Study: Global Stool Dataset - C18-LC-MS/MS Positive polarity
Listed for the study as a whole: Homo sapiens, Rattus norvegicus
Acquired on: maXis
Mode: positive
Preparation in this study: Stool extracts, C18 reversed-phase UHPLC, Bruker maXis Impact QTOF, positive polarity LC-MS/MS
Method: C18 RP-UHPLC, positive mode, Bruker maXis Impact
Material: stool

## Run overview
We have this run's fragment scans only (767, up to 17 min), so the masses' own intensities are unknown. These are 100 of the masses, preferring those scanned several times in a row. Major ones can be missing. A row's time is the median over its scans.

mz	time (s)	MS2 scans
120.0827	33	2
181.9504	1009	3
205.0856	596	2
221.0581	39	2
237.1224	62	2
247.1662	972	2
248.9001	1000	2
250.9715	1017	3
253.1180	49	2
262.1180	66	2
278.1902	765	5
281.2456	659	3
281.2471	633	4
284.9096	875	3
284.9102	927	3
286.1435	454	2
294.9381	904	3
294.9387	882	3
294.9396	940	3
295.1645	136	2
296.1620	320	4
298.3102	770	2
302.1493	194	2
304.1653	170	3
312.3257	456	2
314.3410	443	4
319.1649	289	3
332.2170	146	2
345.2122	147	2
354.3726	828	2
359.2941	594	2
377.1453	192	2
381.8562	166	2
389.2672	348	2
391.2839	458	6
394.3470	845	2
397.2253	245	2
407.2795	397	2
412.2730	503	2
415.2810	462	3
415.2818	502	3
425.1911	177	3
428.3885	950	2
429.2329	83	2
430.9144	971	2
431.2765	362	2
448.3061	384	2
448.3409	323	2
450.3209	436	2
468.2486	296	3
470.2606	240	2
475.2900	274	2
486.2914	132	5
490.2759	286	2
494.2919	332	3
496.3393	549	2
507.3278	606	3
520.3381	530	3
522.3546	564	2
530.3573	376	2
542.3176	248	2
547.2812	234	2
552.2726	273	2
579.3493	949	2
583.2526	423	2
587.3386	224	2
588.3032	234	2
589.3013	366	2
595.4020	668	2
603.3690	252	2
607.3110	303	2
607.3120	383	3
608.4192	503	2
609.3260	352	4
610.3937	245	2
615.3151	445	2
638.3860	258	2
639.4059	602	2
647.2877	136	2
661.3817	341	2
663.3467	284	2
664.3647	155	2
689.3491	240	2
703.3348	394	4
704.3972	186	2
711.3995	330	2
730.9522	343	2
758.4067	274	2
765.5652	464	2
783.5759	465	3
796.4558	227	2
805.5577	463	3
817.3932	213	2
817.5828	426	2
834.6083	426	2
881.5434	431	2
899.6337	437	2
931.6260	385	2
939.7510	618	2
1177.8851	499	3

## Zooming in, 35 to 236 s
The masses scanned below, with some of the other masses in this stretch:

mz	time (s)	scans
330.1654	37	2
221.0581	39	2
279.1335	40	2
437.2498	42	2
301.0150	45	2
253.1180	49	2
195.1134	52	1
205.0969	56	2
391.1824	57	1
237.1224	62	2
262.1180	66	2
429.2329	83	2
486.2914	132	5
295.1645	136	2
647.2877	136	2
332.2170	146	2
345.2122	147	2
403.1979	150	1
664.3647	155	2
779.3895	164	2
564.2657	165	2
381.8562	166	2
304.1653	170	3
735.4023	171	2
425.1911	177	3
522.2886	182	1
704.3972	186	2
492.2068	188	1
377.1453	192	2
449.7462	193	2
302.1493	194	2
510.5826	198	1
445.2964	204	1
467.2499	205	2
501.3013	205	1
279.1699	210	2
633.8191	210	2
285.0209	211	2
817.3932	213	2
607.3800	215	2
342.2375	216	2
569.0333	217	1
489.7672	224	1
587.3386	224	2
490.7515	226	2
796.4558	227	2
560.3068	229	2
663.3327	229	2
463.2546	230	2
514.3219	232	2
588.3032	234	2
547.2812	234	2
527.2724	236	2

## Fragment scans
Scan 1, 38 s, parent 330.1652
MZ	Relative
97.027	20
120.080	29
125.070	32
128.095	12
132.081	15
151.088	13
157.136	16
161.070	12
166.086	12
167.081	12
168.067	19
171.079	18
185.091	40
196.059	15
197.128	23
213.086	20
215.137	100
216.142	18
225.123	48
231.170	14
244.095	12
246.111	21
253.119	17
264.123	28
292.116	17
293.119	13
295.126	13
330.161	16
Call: The ion is C14H24N3O6+. A better scan would help confirm this. Confidence 0.95.
Fragment ions: 330.161 = precursor; 295.126 = C14H19N2O5+ (H2O + NH3 lost); 253.119 = C12H17N2O4+ (C2H7NO2 lost); 231.170 = C11H23N2O3+ (C3HNO3 lost); 225.123 = C11H17N2O3+; 213.086 = C9H13N2O4+; 197.128 = C10H17N2O2+; 196.059 = C9H10NO4+; 185.091 = C8H13N2O3+; 171.079 = C12H11O+; 168.067 = C11H8N2+•; 167.081 = C8H11N2O2+; 166.086 = C9H12NO2+; 161.070 = C9H9N2O+; 132.081 = C9H10N+; 125.070 = C6H9N2O+; 120.080 = C8H10N+; 97.027 = C5H5O2+

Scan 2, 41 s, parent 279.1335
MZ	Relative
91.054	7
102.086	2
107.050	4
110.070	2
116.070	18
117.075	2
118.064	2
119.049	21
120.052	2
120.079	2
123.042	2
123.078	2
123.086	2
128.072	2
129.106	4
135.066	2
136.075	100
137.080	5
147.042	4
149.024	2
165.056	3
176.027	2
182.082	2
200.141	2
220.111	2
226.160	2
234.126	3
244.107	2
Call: [M+H]+ of C14H18N2O4: tyrosyl-proline, NC(Cc1ccc(O)cc1)C(=O)N1CCCC1C(=O)O, or an isomer much like it. Confidence 0.92. Class: Carboxylic acids and derivatives.
Fragment ions: 136.075 = C8H10NO+; 119.049 = C8H7O+; 116.070 = C5H10NO2+; 91.054 = C7H7+

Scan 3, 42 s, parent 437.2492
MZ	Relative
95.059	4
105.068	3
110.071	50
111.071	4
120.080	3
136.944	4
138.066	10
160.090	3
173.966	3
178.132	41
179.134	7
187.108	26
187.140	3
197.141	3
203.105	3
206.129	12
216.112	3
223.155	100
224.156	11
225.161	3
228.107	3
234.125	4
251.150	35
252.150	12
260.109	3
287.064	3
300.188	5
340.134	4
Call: Likely formula C20H32N6O5 ([M+H]+, ion C20H33N6O5+). Confidence 0.94. Class: Polypeptides.
Chance of each structure for C20H32N6O5 [M+H]+: CCC(C)C(NC(=O)C(N)Cc1cnc[nH]1)C(=O)N1CCCC1C(=O)NC(C)C(=O)O (in silico) (0.09); CC(C)CC(NC(=O)C(N)Cc1cnc[nH]1)C(=O)N1CCCC1C(=O)NC(C)C(=O)O (in silico) (0.04); other (0.87)
Fragment ions: 251.150 = C12H19N4O2+; 187.108 = C8H15N2O3+; 178.132 = C10H16N3+; 138.066 = C6H8N3O+; 110.071 = C5H8N3+

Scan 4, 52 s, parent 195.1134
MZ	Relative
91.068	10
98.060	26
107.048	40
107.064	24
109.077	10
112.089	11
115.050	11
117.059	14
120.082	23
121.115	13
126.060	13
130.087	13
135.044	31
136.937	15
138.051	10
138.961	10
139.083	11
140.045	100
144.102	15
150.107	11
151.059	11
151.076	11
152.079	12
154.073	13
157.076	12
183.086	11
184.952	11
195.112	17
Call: Ion formula probably C10H15N2O2+. The call may need more than this one scan. Much of the strong signal is not assigned to this ion.

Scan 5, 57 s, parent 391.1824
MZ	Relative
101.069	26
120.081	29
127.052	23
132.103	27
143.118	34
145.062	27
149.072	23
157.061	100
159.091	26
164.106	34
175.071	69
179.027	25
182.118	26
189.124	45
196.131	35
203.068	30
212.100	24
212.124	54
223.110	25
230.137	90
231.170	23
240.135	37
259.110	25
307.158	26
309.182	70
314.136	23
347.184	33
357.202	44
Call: Likely formula C15H26N4O8 ([M+H]+, ion C15H27N4O8+). A better scan would help confirm this. Confidence 0.71.
Fragment ions: 307.158 = C11H23N4O6+ (C4H4O2 lost); 231.170 = C11H23N2O3+; 223.110 = C14H13N3+•; 212.124 = C6H18N3O5+; 203.068 = C10H9N3O2+•; 196.131 = C9H16N4O+•; 189.124 = C8H17N2O3+; 182.118 = C10H16NO2+; 175.071 = C6H11N2O4+; 164.106 = C10H14NO+; 159.091 = C10H11N2+; 157.061 = C6H9N2O3+; 143.118 = C7H15N2O+; 120.081 = C8H10N+

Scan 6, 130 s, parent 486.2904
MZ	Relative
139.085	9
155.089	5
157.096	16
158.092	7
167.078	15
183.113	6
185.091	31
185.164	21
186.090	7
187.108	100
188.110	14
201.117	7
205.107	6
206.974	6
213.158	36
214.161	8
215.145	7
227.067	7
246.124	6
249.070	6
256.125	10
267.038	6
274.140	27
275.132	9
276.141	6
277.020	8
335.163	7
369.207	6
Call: Likely formula C22H39N5O7 ([M+H]+, ion C22H40N5O7+). Confidence 0.93. Class: Polypeptides.
Fragment ions: 274.140 = C11H20N3O5+; 256.125 = C6H18N5O6+; 246.124 = C13H16N3O2+; 187.108 = C8H15N2O3+; 186.090 = C12H12NO+; 185.164 = C10H21N2O+; 185.091 = C8H13N2O3+; 183.113 = C9H15N2O2+; 158.092 = C6H12N3O2+; 157.096 = C7H13N2O2+

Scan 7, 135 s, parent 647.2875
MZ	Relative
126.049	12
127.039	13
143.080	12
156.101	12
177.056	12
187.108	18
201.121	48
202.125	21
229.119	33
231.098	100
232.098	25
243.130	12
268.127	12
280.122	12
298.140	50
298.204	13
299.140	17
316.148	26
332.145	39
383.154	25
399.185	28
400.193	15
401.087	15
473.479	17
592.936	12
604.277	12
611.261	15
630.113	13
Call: Likely formula C26H42N6O13 ([M+H]+, ion C26H43N6O13+). A better scan would help confirm this. Confidence 0.85.
Fragment ions: 611.261 = C26H39N6O11+ (2 H2O lost); 604.277 = C25H42N5O12+ (HNCO lost); 401.087 = C9H17N6O12+; 332.145 = C13H22N3O7+; 299.140 = C17H19N2O3+; 298.140 = C13H20N3O5+; 280.122 = C22H16+•; 268.127 = C12H18N3O4+; 243.130 = C6H19N4O6+; 232.098 = C13H14NO3+; 187.108 = C8H15N2O3+; 177.056 = C13H7N+•; 156.101 = C8H14NO2+; 143.080 = C6H11N2O2+; 127.039 = C6H7O3+

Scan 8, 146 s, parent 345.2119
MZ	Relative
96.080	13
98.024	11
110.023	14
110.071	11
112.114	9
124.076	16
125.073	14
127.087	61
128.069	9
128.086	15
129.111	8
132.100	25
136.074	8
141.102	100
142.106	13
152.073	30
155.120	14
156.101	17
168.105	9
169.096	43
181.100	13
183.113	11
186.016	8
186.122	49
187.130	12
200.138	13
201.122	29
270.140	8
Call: Likely formula C15H28N4O5 ([M+H]+, ion C15H29N4O5+). Confidence 0.92.
Chance of each structure for C15H28N4O5 [M+H]+: Asn-Val-Leu, CC(C)CC(NC(=O)C(NC(=O)C(N)CC(N)=O)C(C)C)C(=O)O (0.19); Asn-Val-Ile, CCC(C)C(NC(=O)C(NC(=O)C(N)CC(N)=O)C(C)C)C(=O)O (0.05); other (0.76)
Fragment ions: 201.122 = C9H17N2O3+; 200.138 = C9H18N3O2+; 183.113 = C9H15N2O2+; 169.096 = C8H13N2O2+; 156.101 = C8H14NO2+; 141.102 = C7H13N2O+; 136.074 = C8H10NO+; 127.087 = C6H11N2O+; 124.076 = C7H10NO+; 110.071 = C5H8N3+; 110.023 = C5H4NO2+; 96.080 = C6H10N+

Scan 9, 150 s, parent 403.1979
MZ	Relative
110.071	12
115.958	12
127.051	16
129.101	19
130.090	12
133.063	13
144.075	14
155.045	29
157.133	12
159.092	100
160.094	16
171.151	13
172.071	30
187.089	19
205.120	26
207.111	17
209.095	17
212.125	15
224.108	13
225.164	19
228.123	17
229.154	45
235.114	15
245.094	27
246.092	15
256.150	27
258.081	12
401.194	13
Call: Low-mass fragments fit 110.071 C5H8N3+. No confident formula. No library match.

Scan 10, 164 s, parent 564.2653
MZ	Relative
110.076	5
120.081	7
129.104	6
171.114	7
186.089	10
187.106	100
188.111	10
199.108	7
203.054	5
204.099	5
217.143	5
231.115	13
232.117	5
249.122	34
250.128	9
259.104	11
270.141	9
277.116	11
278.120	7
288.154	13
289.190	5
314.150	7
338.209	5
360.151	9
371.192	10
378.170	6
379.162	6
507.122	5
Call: Likely formula C26H37N5O9 ([M+H]+, ion C26H38N5O9+). Confidence 0.94. Class: Polypeptides.
Chance of each structure for C26H37N5O9 [M+H]+: CC(NC(=O)C1CCCN1C(=O)C(NC(=O)C(Cc1ccccc1)NC(=O)C(N)CCC(=O)O)C(C)O)C(=O)O (in silico) (0.20); other (0.80)
Fragment ions: 378.170 = C23H24NO4+; 371.192 = C16H27N4O6+; 360.151 = C13H22N5O7+; 314.150 = C17H20N3O3+; 289.190 = C17H25N2O2+; 288.154 = C12H22N3O5+; 270.141 = C7H20N5O6+; 259.104 = C9H15N4O5+; 249.122 = C13H17N2O3+; 217.143 = C11H21O4+; 203.054 = C8H11O6+; 199.108 = C9H15N2O3+; 120.081 = C8H10N+

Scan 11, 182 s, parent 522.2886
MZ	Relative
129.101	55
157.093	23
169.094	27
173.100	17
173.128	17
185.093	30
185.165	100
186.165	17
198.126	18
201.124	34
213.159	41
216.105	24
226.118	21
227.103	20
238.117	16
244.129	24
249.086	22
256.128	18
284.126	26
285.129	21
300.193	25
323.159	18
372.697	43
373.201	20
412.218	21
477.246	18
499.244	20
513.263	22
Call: No confident formula. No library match.

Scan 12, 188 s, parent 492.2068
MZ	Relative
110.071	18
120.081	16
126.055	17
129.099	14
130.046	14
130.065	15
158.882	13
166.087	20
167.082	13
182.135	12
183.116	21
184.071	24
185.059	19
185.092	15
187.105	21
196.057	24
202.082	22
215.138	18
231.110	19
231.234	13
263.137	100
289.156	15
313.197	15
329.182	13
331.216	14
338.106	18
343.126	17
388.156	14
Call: Low-mass fragments fit 166.087 C9H12NO2+, 130.065 C9H8N+, 126.055 C6H8NO2+, 120.081 C8H10N+. No confident formula. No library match.

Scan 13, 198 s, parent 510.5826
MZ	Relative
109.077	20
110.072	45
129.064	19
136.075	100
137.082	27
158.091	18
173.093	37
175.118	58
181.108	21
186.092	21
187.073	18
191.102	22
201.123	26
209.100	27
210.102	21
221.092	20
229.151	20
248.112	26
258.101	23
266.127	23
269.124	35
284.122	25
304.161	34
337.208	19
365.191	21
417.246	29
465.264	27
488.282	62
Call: Low-mass fragments fit 109.077 C6H9N2+. No confident formula. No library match.

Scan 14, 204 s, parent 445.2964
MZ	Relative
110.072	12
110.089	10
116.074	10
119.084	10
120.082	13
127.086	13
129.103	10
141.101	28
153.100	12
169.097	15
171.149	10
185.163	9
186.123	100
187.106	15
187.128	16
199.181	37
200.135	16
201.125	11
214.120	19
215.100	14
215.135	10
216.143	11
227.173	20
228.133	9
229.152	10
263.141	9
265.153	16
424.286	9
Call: Low-mass fragments fit 171.149 C9H19N2O+, 119.084 C9H11+. No confident formula. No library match.

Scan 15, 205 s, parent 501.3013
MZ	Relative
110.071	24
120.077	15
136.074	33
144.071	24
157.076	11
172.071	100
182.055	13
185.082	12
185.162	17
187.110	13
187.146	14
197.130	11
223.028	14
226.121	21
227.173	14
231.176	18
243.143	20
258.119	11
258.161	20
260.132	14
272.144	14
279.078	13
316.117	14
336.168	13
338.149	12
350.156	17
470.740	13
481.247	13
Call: Low-mass fragments fit 157.076 C10H9N2+. No confident formula. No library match.

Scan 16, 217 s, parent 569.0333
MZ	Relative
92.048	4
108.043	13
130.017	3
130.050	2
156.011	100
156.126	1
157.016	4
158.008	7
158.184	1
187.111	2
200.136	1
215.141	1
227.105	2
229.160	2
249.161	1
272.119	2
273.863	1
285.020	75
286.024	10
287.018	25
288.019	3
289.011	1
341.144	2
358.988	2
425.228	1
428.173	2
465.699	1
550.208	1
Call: The ion is C20H19Cl2N8O4S2+. Confidence 1.00. Class: Benzene and substituted derivatives.
Fragment ions: 108.043 = C6H6NO+

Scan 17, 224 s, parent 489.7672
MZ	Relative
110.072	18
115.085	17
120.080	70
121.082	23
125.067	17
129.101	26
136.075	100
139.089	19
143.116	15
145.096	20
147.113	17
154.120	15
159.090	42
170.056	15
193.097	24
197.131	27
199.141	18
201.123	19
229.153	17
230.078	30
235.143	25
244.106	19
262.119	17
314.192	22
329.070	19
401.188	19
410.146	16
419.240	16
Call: Low-mass fragments fit 159.090 C10H11N2+, 145.096 C6H13N2O2+, 120.080 C8H10N+, 115.085 C5H11N2O+. No confident formula. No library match.

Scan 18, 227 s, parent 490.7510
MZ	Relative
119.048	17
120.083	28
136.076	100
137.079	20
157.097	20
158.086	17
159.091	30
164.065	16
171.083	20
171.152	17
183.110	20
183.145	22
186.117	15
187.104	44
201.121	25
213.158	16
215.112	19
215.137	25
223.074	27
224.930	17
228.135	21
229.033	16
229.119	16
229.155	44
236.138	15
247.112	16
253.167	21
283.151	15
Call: Low-mass fragments fit 159.091 C10H11N2+, 136.076 C8H10NO+. No confident formula. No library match.

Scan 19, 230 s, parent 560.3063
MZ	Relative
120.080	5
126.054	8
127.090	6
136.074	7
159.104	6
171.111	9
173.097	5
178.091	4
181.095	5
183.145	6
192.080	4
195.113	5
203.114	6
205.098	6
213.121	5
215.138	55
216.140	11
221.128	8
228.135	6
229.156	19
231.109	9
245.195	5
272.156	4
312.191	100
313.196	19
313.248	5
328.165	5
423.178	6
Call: Likely formula C28H41N5O7 ([M+H]+, ion C28H42N5O7+). Confidence 0.92. Class: Polypeptides.
Chance of each structure for C28H41N5O7 [M+H]+: CC(C)C(NC(=O)C1CCCN1C(=O)C1CCCN1C(=O)C(NC(=O)C(N)Cc1ccccc1)C(C)O)C(=O)O (in silico) (0.22); other (0.78)
Fragment ions: 423.178 = C25H27O6+; 328.165 = C18H22N3O3+; 313.248 = C17H33N2O3+; 312.191 = C15H26N3O4+; 272.156 = C7H22N5O6+; 245.195 = C11H25N4O2+; 231.109 = C8H15N4O4+; 229.156 = C14H19N3+•; 221.128 = C12H17N2O2+; 215.138 = C10H19N2O3+; 203.114 = C7H15N4O3+; 195.113 = C10H15N2O2+; 192.080 = C14H10N+; 136.074 = C8H10NO+; 126.054 = C6H8NO2+; 120.080 = C8H10N+

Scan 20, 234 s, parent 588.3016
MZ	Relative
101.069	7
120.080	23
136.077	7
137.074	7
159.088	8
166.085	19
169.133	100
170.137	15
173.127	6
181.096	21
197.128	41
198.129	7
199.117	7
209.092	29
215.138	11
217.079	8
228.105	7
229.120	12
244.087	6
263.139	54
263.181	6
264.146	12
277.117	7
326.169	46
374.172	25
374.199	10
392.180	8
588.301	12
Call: Likely CC(C)C(NC(=O)C1CCCN1)C(=O)NC(CCC(=O)O)C(=O)N1CCCC1C(=O)NC(Cc1ccccc1)C(=O)O or a close isomer (C29H41N5O8, [M+H]+). Confidence 0.76.
Fragment ions: 588.301 = precursor; 392.180 = C19H26N3O6+; 326.169 = C15H24N3O5+; 277.117 = C14H17N2O4+; 263.139 = C14H19N2O3+; 229.120 = C13H15N3O+•; 215.138 = C10H19N2O3+; 209.092 = C10H13N2O3+; 197.128 = C10H17N2O2+; 181.096 = C9H13N2O2+; 173.127 = C8H17N2O2+; 169.133 = C9H17N2O+; 166.085 = C9H12NO2+; 159.088 = C5H11N4O2+; 120.080 = C8H10N+

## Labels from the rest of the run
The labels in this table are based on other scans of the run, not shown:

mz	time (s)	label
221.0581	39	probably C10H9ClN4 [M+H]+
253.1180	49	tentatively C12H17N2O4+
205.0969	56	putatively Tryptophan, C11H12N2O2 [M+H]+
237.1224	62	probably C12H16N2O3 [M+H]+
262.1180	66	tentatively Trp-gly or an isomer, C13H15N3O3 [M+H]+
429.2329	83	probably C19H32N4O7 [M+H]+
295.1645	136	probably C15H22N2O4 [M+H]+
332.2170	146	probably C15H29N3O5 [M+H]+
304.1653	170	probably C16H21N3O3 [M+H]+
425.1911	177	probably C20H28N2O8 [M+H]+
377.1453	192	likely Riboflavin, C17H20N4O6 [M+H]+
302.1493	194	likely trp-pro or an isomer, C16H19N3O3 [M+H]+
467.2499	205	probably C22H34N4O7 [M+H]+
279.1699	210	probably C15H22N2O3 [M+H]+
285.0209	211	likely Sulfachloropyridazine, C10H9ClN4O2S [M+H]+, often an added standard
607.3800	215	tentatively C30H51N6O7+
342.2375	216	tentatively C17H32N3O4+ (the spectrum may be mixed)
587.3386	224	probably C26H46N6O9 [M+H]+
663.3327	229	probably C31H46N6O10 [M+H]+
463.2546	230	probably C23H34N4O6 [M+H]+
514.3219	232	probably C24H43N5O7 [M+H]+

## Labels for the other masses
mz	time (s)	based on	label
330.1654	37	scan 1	probably C14H24N3O6+
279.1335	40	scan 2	tyrosyl-proline or an isomer, C14H18N2O4 [M+H]+
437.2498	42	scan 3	probably C20H32N6O5 [M+H]+
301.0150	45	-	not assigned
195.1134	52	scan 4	tentatively C10H15N2O2+ (the spectrum may be mixed)
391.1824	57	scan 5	probably C15H26N4O8 [M+H]+
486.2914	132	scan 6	probably C22H39N5O7 [M+H]+
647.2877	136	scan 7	probably C26H42N6O13 [M+H]+
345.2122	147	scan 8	probably C15H28N4O5 [M+H]+
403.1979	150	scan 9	not assigned
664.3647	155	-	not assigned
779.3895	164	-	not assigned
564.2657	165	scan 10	probably C26H37N5O9 [M+H]+
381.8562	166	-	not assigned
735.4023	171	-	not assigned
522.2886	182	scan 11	not assigned
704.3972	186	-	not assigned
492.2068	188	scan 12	not assigned
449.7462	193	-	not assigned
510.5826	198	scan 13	not assigned
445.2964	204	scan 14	not assigned
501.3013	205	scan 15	not assigned
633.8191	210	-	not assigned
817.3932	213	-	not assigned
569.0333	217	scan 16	C20H19Cl2N8O4S2+
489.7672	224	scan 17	not assigned
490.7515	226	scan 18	not assigned
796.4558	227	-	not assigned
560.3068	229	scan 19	probably C28H41N5O7 [M+H]+
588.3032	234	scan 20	likely CC(C)C(NC(=O)C1CCCN1)C(=O)NC(CCC(=O)O)C(=O)N1CCCC1C(=O)NC(Cc1ccccc1)C(=O)O or an isomer, C29H41N5O8 [M+H]+
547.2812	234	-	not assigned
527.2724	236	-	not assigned